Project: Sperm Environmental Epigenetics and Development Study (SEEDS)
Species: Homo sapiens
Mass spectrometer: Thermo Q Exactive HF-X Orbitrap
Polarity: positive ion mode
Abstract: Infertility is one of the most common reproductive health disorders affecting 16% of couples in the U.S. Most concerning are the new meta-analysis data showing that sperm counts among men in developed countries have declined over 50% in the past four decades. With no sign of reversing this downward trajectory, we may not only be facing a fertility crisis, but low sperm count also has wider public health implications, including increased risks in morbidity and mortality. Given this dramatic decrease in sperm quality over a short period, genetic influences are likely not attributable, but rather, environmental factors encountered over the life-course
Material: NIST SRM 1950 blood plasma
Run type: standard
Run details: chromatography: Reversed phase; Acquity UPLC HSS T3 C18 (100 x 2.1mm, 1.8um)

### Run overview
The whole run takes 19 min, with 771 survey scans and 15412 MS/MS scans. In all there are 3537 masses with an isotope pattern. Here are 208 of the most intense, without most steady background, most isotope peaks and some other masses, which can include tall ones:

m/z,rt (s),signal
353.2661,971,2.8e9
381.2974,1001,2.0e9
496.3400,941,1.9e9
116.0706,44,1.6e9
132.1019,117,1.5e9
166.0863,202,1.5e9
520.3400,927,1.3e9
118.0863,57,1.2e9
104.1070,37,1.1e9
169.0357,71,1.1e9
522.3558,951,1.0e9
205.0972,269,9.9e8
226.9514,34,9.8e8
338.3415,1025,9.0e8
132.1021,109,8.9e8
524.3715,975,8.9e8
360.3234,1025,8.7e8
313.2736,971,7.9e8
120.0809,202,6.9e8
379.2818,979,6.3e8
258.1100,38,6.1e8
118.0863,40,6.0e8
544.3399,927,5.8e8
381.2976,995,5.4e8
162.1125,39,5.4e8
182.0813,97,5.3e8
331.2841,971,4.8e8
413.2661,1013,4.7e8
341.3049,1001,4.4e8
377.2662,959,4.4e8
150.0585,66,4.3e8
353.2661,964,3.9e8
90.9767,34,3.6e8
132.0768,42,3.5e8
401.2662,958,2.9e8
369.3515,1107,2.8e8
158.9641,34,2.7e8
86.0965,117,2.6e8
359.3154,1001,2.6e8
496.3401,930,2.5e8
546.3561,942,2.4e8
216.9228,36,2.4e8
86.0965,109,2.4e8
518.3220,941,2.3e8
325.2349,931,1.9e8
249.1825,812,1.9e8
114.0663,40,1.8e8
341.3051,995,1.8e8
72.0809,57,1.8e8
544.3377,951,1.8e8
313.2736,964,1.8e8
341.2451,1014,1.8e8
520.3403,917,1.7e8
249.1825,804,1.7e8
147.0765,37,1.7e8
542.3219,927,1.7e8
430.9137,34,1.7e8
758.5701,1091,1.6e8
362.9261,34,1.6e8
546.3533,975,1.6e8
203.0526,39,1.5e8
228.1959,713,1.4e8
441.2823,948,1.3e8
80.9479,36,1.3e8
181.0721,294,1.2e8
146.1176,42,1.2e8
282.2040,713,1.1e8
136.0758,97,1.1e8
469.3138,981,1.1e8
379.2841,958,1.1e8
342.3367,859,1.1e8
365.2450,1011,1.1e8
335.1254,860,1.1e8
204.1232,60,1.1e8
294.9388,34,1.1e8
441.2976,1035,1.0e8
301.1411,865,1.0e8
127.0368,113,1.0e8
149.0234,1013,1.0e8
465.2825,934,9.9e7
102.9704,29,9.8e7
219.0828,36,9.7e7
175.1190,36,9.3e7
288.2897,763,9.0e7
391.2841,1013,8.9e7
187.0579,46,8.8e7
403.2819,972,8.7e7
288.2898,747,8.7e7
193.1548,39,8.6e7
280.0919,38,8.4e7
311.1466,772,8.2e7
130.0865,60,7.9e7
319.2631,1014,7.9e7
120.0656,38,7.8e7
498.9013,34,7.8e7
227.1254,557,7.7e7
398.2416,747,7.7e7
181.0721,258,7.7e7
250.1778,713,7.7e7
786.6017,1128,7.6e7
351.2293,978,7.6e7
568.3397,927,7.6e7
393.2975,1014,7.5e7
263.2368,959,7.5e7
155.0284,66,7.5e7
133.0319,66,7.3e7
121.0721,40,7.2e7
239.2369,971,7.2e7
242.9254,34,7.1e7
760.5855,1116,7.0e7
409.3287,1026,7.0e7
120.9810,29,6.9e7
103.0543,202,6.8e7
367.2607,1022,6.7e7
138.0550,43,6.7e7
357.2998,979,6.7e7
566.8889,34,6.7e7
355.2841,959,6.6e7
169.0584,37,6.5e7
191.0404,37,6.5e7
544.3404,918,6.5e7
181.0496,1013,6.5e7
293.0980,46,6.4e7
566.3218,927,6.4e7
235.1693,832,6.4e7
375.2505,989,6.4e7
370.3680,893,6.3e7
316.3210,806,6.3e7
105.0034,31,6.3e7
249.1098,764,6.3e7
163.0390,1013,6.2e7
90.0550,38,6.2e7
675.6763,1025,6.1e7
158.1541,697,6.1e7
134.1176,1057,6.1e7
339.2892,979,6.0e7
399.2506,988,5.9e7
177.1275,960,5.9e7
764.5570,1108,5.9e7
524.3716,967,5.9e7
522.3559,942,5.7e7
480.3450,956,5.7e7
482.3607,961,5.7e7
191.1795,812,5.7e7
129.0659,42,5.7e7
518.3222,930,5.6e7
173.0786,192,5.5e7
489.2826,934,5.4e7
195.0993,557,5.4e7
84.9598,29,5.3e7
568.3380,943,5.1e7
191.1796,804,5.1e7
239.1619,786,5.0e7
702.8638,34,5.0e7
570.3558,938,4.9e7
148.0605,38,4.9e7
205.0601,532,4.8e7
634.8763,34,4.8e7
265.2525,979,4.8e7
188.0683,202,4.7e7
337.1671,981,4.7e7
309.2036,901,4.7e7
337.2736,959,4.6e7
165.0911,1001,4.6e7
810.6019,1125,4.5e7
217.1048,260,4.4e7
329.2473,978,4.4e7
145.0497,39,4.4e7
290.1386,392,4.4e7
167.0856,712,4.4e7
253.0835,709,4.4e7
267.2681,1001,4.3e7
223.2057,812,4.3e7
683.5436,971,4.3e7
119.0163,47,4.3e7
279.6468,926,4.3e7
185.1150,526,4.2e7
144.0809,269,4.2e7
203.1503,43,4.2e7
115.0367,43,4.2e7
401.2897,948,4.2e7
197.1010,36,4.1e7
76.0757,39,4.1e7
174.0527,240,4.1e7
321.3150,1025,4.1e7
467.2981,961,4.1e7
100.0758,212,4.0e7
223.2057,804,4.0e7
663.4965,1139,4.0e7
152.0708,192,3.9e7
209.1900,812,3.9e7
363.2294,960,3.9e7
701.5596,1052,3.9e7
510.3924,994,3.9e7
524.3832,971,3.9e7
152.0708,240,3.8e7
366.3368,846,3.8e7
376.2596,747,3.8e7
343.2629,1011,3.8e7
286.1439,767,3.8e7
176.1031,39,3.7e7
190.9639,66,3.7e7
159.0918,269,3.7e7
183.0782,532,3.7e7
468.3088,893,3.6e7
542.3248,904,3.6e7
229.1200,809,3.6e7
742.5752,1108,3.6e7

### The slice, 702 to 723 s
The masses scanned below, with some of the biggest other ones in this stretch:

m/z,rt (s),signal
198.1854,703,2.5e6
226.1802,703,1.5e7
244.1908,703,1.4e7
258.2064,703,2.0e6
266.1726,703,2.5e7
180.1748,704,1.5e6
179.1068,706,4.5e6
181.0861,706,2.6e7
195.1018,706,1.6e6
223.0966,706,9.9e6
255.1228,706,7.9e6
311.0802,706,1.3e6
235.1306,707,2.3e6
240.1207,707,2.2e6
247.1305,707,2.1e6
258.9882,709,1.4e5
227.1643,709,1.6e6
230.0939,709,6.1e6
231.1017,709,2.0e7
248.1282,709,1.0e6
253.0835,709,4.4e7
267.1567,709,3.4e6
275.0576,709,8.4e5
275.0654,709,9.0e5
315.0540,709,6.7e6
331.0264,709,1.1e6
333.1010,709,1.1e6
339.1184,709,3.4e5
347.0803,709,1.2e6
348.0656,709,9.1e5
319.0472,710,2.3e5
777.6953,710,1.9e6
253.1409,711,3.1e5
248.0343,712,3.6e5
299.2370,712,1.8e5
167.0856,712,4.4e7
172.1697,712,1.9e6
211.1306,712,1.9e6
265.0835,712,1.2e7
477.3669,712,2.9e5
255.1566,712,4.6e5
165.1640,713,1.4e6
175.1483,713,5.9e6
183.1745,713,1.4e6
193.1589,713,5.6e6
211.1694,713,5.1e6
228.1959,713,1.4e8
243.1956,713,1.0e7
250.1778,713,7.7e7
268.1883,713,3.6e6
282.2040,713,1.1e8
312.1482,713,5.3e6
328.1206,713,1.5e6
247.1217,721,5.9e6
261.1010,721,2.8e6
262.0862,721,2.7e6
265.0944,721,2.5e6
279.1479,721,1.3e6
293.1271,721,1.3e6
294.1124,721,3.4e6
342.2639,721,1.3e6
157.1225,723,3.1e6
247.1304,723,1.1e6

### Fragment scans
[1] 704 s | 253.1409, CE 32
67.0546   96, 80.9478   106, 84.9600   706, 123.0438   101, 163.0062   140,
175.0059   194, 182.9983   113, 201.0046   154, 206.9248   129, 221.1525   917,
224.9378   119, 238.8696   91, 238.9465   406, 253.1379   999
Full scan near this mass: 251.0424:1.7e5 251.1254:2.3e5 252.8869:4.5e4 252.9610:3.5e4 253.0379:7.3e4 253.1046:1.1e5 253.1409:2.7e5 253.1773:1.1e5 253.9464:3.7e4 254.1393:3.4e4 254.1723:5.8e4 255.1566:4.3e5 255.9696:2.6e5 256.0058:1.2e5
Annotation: Fragments with one fitting formula: 67.0546 C5H7+. The spectrum may be mixed.

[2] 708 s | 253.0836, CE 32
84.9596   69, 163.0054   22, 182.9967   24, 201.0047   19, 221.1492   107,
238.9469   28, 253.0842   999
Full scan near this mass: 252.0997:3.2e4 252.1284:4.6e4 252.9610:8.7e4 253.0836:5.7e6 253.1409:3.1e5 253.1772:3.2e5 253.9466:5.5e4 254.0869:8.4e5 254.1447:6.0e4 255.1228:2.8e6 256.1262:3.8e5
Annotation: Composition C14H14NaO3+; not identified further. This ion alone may not settle the call.

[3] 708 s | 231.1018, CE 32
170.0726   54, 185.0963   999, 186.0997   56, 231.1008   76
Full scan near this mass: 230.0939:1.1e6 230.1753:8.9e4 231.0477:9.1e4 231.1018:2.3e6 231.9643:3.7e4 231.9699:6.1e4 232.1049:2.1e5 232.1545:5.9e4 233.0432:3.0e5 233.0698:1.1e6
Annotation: Comes out with scan 2, and together they fit one molecule, C14H14O3, as [M+Na]+ there and [M+H]+ here. That would make the ion C14H15O3+.
Peak formulas, by exact mass: 185.0963 = C13H13O+ (loss of CH2O2) | 231.1008 = C14H15O3+ (precursor)

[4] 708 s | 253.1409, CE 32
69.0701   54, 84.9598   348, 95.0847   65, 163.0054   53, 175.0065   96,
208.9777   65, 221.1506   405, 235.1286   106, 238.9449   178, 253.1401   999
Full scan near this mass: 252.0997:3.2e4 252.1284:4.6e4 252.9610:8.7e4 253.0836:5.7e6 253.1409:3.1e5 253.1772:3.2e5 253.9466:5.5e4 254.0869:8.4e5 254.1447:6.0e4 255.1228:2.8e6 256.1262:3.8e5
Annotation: Ion formula probably C12H22NaO4+. This ion alone may not settle the call. The spectrum may be mixed.

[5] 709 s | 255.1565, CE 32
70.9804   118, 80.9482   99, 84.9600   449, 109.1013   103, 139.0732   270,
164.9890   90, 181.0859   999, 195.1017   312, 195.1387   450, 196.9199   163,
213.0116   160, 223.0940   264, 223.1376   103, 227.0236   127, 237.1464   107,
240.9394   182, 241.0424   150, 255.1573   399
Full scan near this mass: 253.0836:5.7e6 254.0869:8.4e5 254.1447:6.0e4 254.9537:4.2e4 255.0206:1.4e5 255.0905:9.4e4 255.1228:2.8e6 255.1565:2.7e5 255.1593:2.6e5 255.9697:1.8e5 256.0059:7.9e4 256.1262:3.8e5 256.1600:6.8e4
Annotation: No confident match or formula. The spectrum may be mixed.

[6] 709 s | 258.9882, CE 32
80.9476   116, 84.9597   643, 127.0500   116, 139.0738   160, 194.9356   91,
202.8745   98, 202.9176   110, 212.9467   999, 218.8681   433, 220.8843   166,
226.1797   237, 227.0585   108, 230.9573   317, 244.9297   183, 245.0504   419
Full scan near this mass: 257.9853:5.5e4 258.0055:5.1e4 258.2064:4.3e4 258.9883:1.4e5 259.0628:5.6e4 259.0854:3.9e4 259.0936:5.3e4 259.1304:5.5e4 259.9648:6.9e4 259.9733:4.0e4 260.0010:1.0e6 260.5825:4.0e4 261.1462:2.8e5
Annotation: Likely inorganic or metal-containing ion. The spectrum may be mixed.

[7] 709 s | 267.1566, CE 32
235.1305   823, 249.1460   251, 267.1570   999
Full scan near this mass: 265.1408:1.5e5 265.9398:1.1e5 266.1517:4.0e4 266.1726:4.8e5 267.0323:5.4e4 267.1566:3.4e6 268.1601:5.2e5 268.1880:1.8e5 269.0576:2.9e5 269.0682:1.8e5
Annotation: Likely formula C13H24O4 ([M+Na]+, ion C13H24NaO4+). This scan alone may not settle the call.
Peak formulas, by exact mass: 235.1305 = C12H20NaO3+ (loss of CH4O) | 249.1460 = C13H22NaO3+ (loss of H2O) | 267.1570 = C13H24NaO4+ (precursor)
Possible structures for C13H24O4 [M+Na]+ (probability): Brassylic acid, O=C(O)CCCCCCCCCCCC(=O)O (0.12) | other (0.88)

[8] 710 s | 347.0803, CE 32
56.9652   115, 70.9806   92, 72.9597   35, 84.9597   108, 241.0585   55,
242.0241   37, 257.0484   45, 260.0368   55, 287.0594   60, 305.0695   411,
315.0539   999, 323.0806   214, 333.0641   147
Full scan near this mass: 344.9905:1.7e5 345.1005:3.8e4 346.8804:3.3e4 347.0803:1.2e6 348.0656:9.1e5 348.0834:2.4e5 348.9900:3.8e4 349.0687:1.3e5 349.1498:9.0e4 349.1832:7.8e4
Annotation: Neutral losses: CH4O to 315.0539, C2H2O to 305.0695.

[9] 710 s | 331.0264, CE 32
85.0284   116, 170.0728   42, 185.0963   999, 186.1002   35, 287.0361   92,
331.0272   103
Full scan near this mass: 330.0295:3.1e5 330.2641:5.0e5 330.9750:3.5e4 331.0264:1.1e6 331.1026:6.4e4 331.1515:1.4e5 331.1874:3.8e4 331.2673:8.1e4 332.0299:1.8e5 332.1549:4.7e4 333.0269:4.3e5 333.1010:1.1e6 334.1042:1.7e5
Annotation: Candidate ion formulas, none certain: C16H14Cl2NaO2+ 0.09; C15H14ClNaO3P+ 0.08. Fragments with one fitting formula: 85.0284 C4H5O2+.

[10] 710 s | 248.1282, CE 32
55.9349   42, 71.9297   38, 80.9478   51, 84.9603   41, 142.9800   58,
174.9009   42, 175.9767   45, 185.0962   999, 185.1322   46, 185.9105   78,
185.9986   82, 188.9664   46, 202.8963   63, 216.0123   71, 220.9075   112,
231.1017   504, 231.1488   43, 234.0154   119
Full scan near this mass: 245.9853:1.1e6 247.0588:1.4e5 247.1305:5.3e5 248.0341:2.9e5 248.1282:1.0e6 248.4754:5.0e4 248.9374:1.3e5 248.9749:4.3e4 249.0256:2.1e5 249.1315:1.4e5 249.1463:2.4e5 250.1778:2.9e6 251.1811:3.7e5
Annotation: Comes out with scan 2, and together they fit one molecule, C14H14O3, as [M+Na]+ there and [M+NH4]+ here. So this ion is probably C14H18NO3+.
Peak formulas, by exact mass: 185.0962 = C13H13O+ (loss of CH5NO2) | 231.1017 = C14H15O3+ (loss of NH3)

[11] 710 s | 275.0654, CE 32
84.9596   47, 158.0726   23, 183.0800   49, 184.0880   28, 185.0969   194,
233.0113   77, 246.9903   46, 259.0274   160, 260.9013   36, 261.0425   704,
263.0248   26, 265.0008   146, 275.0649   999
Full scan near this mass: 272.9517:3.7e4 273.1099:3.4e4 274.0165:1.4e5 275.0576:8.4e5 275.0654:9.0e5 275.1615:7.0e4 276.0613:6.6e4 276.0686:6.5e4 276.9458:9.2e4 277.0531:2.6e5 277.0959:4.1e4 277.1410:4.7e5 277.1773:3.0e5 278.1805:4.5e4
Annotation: Appears at about the same time as scan 10, and together they fit one molecule, C14H14O3, as [M+NH4]+ there and [M+2Na-H]+ here. Without that clue: Likely calcium adduct ion: CaC13H17NOS+. The spectrum may be mixed.

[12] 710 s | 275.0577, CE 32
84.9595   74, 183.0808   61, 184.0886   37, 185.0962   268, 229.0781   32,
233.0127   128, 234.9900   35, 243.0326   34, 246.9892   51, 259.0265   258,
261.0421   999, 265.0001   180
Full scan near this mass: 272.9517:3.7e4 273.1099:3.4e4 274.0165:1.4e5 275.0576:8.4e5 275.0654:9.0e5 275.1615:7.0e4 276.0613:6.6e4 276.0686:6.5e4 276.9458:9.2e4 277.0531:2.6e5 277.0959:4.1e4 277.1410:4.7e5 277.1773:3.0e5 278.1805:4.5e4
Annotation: Likely calcium adduct ion: CaC11H13N3O3+. The spectrum may be mixed.

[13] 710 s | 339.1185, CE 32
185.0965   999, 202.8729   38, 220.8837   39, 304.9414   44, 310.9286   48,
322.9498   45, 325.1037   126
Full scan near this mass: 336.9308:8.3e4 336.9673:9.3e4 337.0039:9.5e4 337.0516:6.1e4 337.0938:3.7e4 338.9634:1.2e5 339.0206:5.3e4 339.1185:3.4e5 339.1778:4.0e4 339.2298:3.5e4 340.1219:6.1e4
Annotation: Candidate ion formulas, none certain: C15H19N2O7+ 0.68. If right, neutral C15H18N2O7, [M+H]+. Under C15H19N2O7+: assigned product ions: 325.1037 C14H17N2O7+, 185.0965 C13H13O+.

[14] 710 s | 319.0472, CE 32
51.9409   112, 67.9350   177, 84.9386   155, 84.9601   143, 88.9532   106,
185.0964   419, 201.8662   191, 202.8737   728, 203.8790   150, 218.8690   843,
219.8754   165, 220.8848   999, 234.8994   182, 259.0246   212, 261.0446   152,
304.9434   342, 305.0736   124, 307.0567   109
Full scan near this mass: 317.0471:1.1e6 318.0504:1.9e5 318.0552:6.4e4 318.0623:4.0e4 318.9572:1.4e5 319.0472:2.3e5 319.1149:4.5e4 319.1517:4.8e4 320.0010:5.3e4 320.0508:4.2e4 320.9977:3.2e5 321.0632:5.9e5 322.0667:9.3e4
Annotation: Likely inorganic or metal-containing ion. The spectrum may be mixed.

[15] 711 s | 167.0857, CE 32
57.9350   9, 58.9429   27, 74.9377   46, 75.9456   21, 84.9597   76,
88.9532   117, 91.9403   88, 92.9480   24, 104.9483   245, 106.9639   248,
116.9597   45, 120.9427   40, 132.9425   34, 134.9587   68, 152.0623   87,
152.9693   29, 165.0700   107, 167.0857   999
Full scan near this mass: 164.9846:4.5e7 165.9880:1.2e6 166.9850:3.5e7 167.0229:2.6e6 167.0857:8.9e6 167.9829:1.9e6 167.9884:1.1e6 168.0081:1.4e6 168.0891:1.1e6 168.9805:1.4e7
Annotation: Likely inorganic or metal-containing ion. The spectrum may be mixed.

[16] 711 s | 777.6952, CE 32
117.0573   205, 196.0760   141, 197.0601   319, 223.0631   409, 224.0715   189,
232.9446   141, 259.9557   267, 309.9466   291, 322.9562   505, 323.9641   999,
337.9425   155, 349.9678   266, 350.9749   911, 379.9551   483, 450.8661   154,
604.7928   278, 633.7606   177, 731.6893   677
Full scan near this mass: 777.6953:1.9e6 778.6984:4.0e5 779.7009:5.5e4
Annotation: Composition C47H94NaO6+; not identified further. Some main peaks are unassigned, so the spectrum may be mixed.

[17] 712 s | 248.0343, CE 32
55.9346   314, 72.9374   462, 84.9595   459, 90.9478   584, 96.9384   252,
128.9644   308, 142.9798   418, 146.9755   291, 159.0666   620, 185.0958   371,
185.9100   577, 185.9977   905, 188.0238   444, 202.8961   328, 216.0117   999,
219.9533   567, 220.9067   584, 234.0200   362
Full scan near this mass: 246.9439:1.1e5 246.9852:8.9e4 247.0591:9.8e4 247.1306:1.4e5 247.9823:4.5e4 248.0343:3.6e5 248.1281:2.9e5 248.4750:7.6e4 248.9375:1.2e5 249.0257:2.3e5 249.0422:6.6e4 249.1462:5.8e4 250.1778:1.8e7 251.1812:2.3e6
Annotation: Likely inorganic or metal-containing ion. The spectrum may be mixed.

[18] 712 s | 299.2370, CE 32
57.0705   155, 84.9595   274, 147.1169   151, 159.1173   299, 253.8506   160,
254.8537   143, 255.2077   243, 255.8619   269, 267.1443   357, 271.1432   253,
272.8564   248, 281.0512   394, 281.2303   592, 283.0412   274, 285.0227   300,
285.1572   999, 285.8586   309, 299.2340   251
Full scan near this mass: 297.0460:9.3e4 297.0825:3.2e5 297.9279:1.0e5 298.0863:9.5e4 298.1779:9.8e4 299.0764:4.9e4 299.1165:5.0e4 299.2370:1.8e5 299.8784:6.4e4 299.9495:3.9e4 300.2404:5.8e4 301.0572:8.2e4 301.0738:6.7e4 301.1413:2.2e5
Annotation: Ion formula probably C21H31O+. The call may need more than this one scan. The spectrum may be mixed.

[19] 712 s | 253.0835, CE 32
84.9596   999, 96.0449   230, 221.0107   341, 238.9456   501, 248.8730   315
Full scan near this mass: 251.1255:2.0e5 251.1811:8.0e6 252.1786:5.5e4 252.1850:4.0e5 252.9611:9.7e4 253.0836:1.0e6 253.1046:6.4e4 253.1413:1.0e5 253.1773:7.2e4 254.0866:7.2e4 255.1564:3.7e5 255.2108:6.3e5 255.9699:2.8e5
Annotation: Appears at about the same time as scan 10, and together they fit one molecule, C14H14O3, as [M+NH4]+ there and [M+Na]+ here. So this ion is probably C14H14NaO3+.

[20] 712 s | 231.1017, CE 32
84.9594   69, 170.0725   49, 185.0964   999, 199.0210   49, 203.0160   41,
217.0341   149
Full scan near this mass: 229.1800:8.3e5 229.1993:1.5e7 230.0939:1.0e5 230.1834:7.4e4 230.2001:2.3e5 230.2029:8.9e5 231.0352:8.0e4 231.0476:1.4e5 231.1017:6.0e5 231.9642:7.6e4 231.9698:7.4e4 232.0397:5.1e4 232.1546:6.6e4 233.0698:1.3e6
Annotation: Appears at about the same time as scan 10, and the two masses fit one molecule, C14H14O3, as [M+NH4]+ there and [M+H]+ here. The ion is then C14H15O3+.
Peak formulas, by exact mass: 185.0964 = C13H13O+ (loss of CH2O2)

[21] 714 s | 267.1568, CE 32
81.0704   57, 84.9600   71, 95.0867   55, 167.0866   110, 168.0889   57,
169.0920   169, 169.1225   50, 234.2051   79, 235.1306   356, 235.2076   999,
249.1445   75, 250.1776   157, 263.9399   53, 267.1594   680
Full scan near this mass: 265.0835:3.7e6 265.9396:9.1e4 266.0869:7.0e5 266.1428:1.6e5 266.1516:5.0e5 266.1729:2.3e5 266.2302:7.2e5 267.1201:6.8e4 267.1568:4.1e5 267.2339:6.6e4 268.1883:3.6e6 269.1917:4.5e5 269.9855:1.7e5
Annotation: Neutral losses: CH4O to 235.1306. Fragments with one fitting formula: 169.1225 C10H17O2+, 81.0704 C6H9+.

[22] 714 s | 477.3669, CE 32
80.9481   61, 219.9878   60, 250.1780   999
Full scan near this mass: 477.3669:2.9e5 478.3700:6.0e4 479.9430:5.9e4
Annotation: [2M+Na]+ of C13H25NO2; a weak lead is 13-aminotridec-8-enoic acid, NCCCCC=CCCCCCCC(=O)O or something close to it. Class: Fatty Acyls. This ion alone may not settle the call.
Peak formulas, by exact mass: 250.1780 = C13H25NNaO2+

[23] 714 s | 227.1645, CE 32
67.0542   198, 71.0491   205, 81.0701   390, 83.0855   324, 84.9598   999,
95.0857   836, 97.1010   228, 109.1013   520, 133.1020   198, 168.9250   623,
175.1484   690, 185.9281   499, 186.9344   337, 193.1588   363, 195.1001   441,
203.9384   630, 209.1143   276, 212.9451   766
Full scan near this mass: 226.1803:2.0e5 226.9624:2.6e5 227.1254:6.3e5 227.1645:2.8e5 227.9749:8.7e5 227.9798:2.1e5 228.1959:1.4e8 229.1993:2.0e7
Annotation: Composition C13H23O3+; not identified further. This scan alone may not settle the call. Some main peaks are unassigned, so the spectrum may be mixed. The spectrum may be mixed.

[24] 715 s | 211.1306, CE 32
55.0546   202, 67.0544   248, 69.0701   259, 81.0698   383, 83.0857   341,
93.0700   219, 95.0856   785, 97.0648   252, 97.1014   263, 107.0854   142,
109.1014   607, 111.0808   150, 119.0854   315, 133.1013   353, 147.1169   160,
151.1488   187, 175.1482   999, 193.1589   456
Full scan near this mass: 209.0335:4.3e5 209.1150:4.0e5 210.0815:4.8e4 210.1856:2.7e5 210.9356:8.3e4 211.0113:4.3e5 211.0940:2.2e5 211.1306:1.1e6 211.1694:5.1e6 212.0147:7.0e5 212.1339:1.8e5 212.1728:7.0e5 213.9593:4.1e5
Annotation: Ion formula probably C10H20NaO3+. The spectrum may be mixed.
Peak formulas, by exact mass: 55.0546 = C4H7+ | 67.0544 = C5H7+ | 69.0701 = C5H9+ | 81.0698 = C6H9+ | 83.0857 = C6H11+ | 93.0700 = C7H9+ | 95.0856 = C7H11+ | 97.0648 = C6H9O+ | 97.1014 = C7H13+ | 107.0854 = C8H11+ | 109.1014 = C8H13+ | 111.0808 = C7H11O+ | 119.0854 = C9H11+ | 133.1013 = C10H13+
Possible structures for C10H20O3 [M+Na]+ (probability): 3-Hydroxydecanoic acid, CCCCCCCC(O)CC(=O)O (0.08) | 10-Hydroxydecanoic acid, O=C(O)CCCCCCCCCO (0.06) | 2-hydroxydecanoic acid, CCCCCCCCC(O)C(=O)O (0.04) | other (0.82)

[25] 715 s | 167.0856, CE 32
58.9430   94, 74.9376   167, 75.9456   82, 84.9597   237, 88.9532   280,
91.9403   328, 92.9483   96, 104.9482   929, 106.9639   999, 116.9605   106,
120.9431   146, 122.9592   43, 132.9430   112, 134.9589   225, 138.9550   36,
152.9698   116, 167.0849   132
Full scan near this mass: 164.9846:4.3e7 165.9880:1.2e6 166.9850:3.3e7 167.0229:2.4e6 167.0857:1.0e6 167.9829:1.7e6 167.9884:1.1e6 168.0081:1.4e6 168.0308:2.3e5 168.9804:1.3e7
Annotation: Likely inorganic or metal-containing ion. The spectrum may be mixed.

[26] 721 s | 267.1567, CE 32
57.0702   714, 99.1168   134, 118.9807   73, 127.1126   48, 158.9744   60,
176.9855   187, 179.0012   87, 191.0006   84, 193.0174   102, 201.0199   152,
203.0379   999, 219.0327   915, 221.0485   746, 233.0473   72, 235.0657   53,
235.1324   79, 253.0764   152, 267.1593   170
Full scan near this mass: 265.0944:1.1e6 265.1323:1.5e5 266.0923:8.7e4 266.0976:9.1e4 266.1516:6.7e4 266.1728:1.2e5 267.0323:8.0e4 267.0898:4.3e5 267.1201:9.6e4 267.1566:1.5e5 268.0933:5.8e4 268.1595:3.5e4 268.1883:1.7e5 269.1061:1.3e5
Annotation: Ion formula probably C13H24NaO4+. This scan alone may not settle the call. Some main peaks are unassigned, so the spectrum may be mixed. The spectrum may be mixed.

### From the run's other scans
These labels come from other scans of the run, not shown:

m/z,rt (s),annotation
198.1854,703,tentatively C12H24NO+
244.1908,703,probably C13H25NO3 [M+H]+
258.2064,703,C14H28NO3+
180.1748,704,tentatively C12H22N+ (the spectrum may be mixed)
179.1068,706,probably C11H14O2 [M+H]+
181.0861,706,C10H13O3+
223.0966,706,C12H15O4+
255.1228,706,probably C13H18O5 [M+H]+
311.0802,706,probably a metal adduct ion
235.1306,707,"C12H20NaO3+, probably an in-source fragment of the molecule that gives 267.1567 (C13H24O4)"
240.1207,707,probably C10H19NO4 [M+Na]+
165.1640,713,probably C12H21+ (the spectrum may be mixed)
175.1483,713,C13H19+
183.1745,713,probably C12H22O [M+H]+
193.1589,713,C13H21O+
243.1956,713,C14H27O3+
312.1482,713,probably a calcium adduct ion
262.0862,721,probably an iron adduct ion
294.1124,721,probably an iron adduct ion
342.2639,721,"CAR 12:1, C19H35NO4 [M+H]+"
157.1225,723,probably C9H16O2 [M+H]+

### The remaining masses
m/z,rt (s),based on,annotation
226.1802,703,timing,probably [M+H-H2O]+ of the molecule that gives 244.1908 (C13H25NO3)
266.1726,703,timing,probably [M+Na]+ of the molecule that gives 244.1908 (C13H25NO3)
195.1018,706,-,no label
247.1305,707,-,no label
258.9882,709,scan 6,probably an inorganic or metal-containing ion
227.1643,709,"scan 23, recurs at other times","probably C13H23O3+ (the spectrum may be mixed) (perhaps background, or a peak's tail)"
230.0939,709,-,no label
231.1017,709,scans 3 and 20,probably C14H14O3 [M+H]+
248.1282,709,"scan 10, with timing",probably [M+NH4]+ of the molecule that gives 231.1017 (C14H14O3)
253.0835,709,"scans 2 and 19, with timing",probably [M+Na]+ of the molecule that gives 231.1017 (C14H14O3)
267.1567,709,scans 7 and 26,probably C13H24O4 [M+Na]+
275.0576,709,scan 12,probably a calcium adduct ion
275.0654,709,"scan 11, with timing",probably [M+2Na-H]+ of the molecule that gives 231.1017 (C14H14O3)
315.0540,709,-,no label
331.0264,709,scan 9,no label
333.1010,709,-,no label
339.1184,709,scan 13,no label
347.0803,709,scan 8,no label
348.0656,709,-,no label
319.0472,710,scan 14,probably an inorganic or metal-containing ion
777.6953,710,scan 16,probably C47H94NaO6+ (the spectrum may be mixed)
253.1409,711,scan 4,tentatively C12H22NaO4+ (the spectrum may be mixed)
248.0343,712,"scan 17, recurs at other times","probably an inorganic or metal-containing ion (perhaps background, or a peak's tail)"
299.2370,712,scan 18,tentatively C21H31O+ (the spectrum may be mixed)
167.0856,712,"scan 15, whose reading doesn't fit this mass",no label
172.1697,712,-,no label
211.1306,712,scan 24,tentatively C10H20NaO3+ (the spectrum may be mixed)
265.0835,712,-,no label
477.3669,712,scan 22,"tentatively 13-aminotridec-8-enoic acid or an isomer, C13H25NO2 [2M+Na]+"
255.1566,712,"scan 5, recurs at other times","no label (perhaps background, or a peak's tail)"
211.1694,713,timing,probably [M+H-NH3]+ of the molecule that gives 477.3669 (tentatively 13-aminotridec-8-enoic acid or an isomer)
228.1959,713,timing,probably [M+H]+ of the molecule that gives 477.3669 (tentatively 13-aminotridec-8-enoic acid or an isomer)
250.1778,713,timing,probably [M+Na]+ of the molecule that gives 477.3669 (tentatively 13-aminotridec-8-enoic acid or an isomer)
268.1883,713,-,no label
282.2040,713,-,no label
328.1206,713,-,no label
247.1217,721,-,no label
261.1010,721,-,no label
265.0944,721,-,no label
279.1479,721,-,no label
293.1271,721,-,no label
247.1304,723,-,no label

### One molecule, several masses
- At 703 s, 3 masses probably come from one molecule, C13H25NO3: 244.1908 [M+H]+, 266.1726 [M+Na]+ and 226.1802 [M+H-H2O]+.
- At 709 s, 4 masses probably come from one molecule, C14H14O3: 231.1017 [M+H]+, 253.0835 [M+Na]+, 248.1282 [M+NH4]+ and 275.0654 [M+2Na-H]+.
- At 709 s, 2 masses probably come from one molecule, C13H24O4: 267.1567 [M+Na]+ and 235.1306 fragment.
- At 712 s, 4 masses probably come from one molecule, tentatively 13-aminotridec-8-enoic acid or an isomer (C13H25NO2): 477.3669 [2M+Na]+, 228.1959 [M+H]+, 250.1778 [M+Na]+ and 211.1694 [M+H-NH3]+.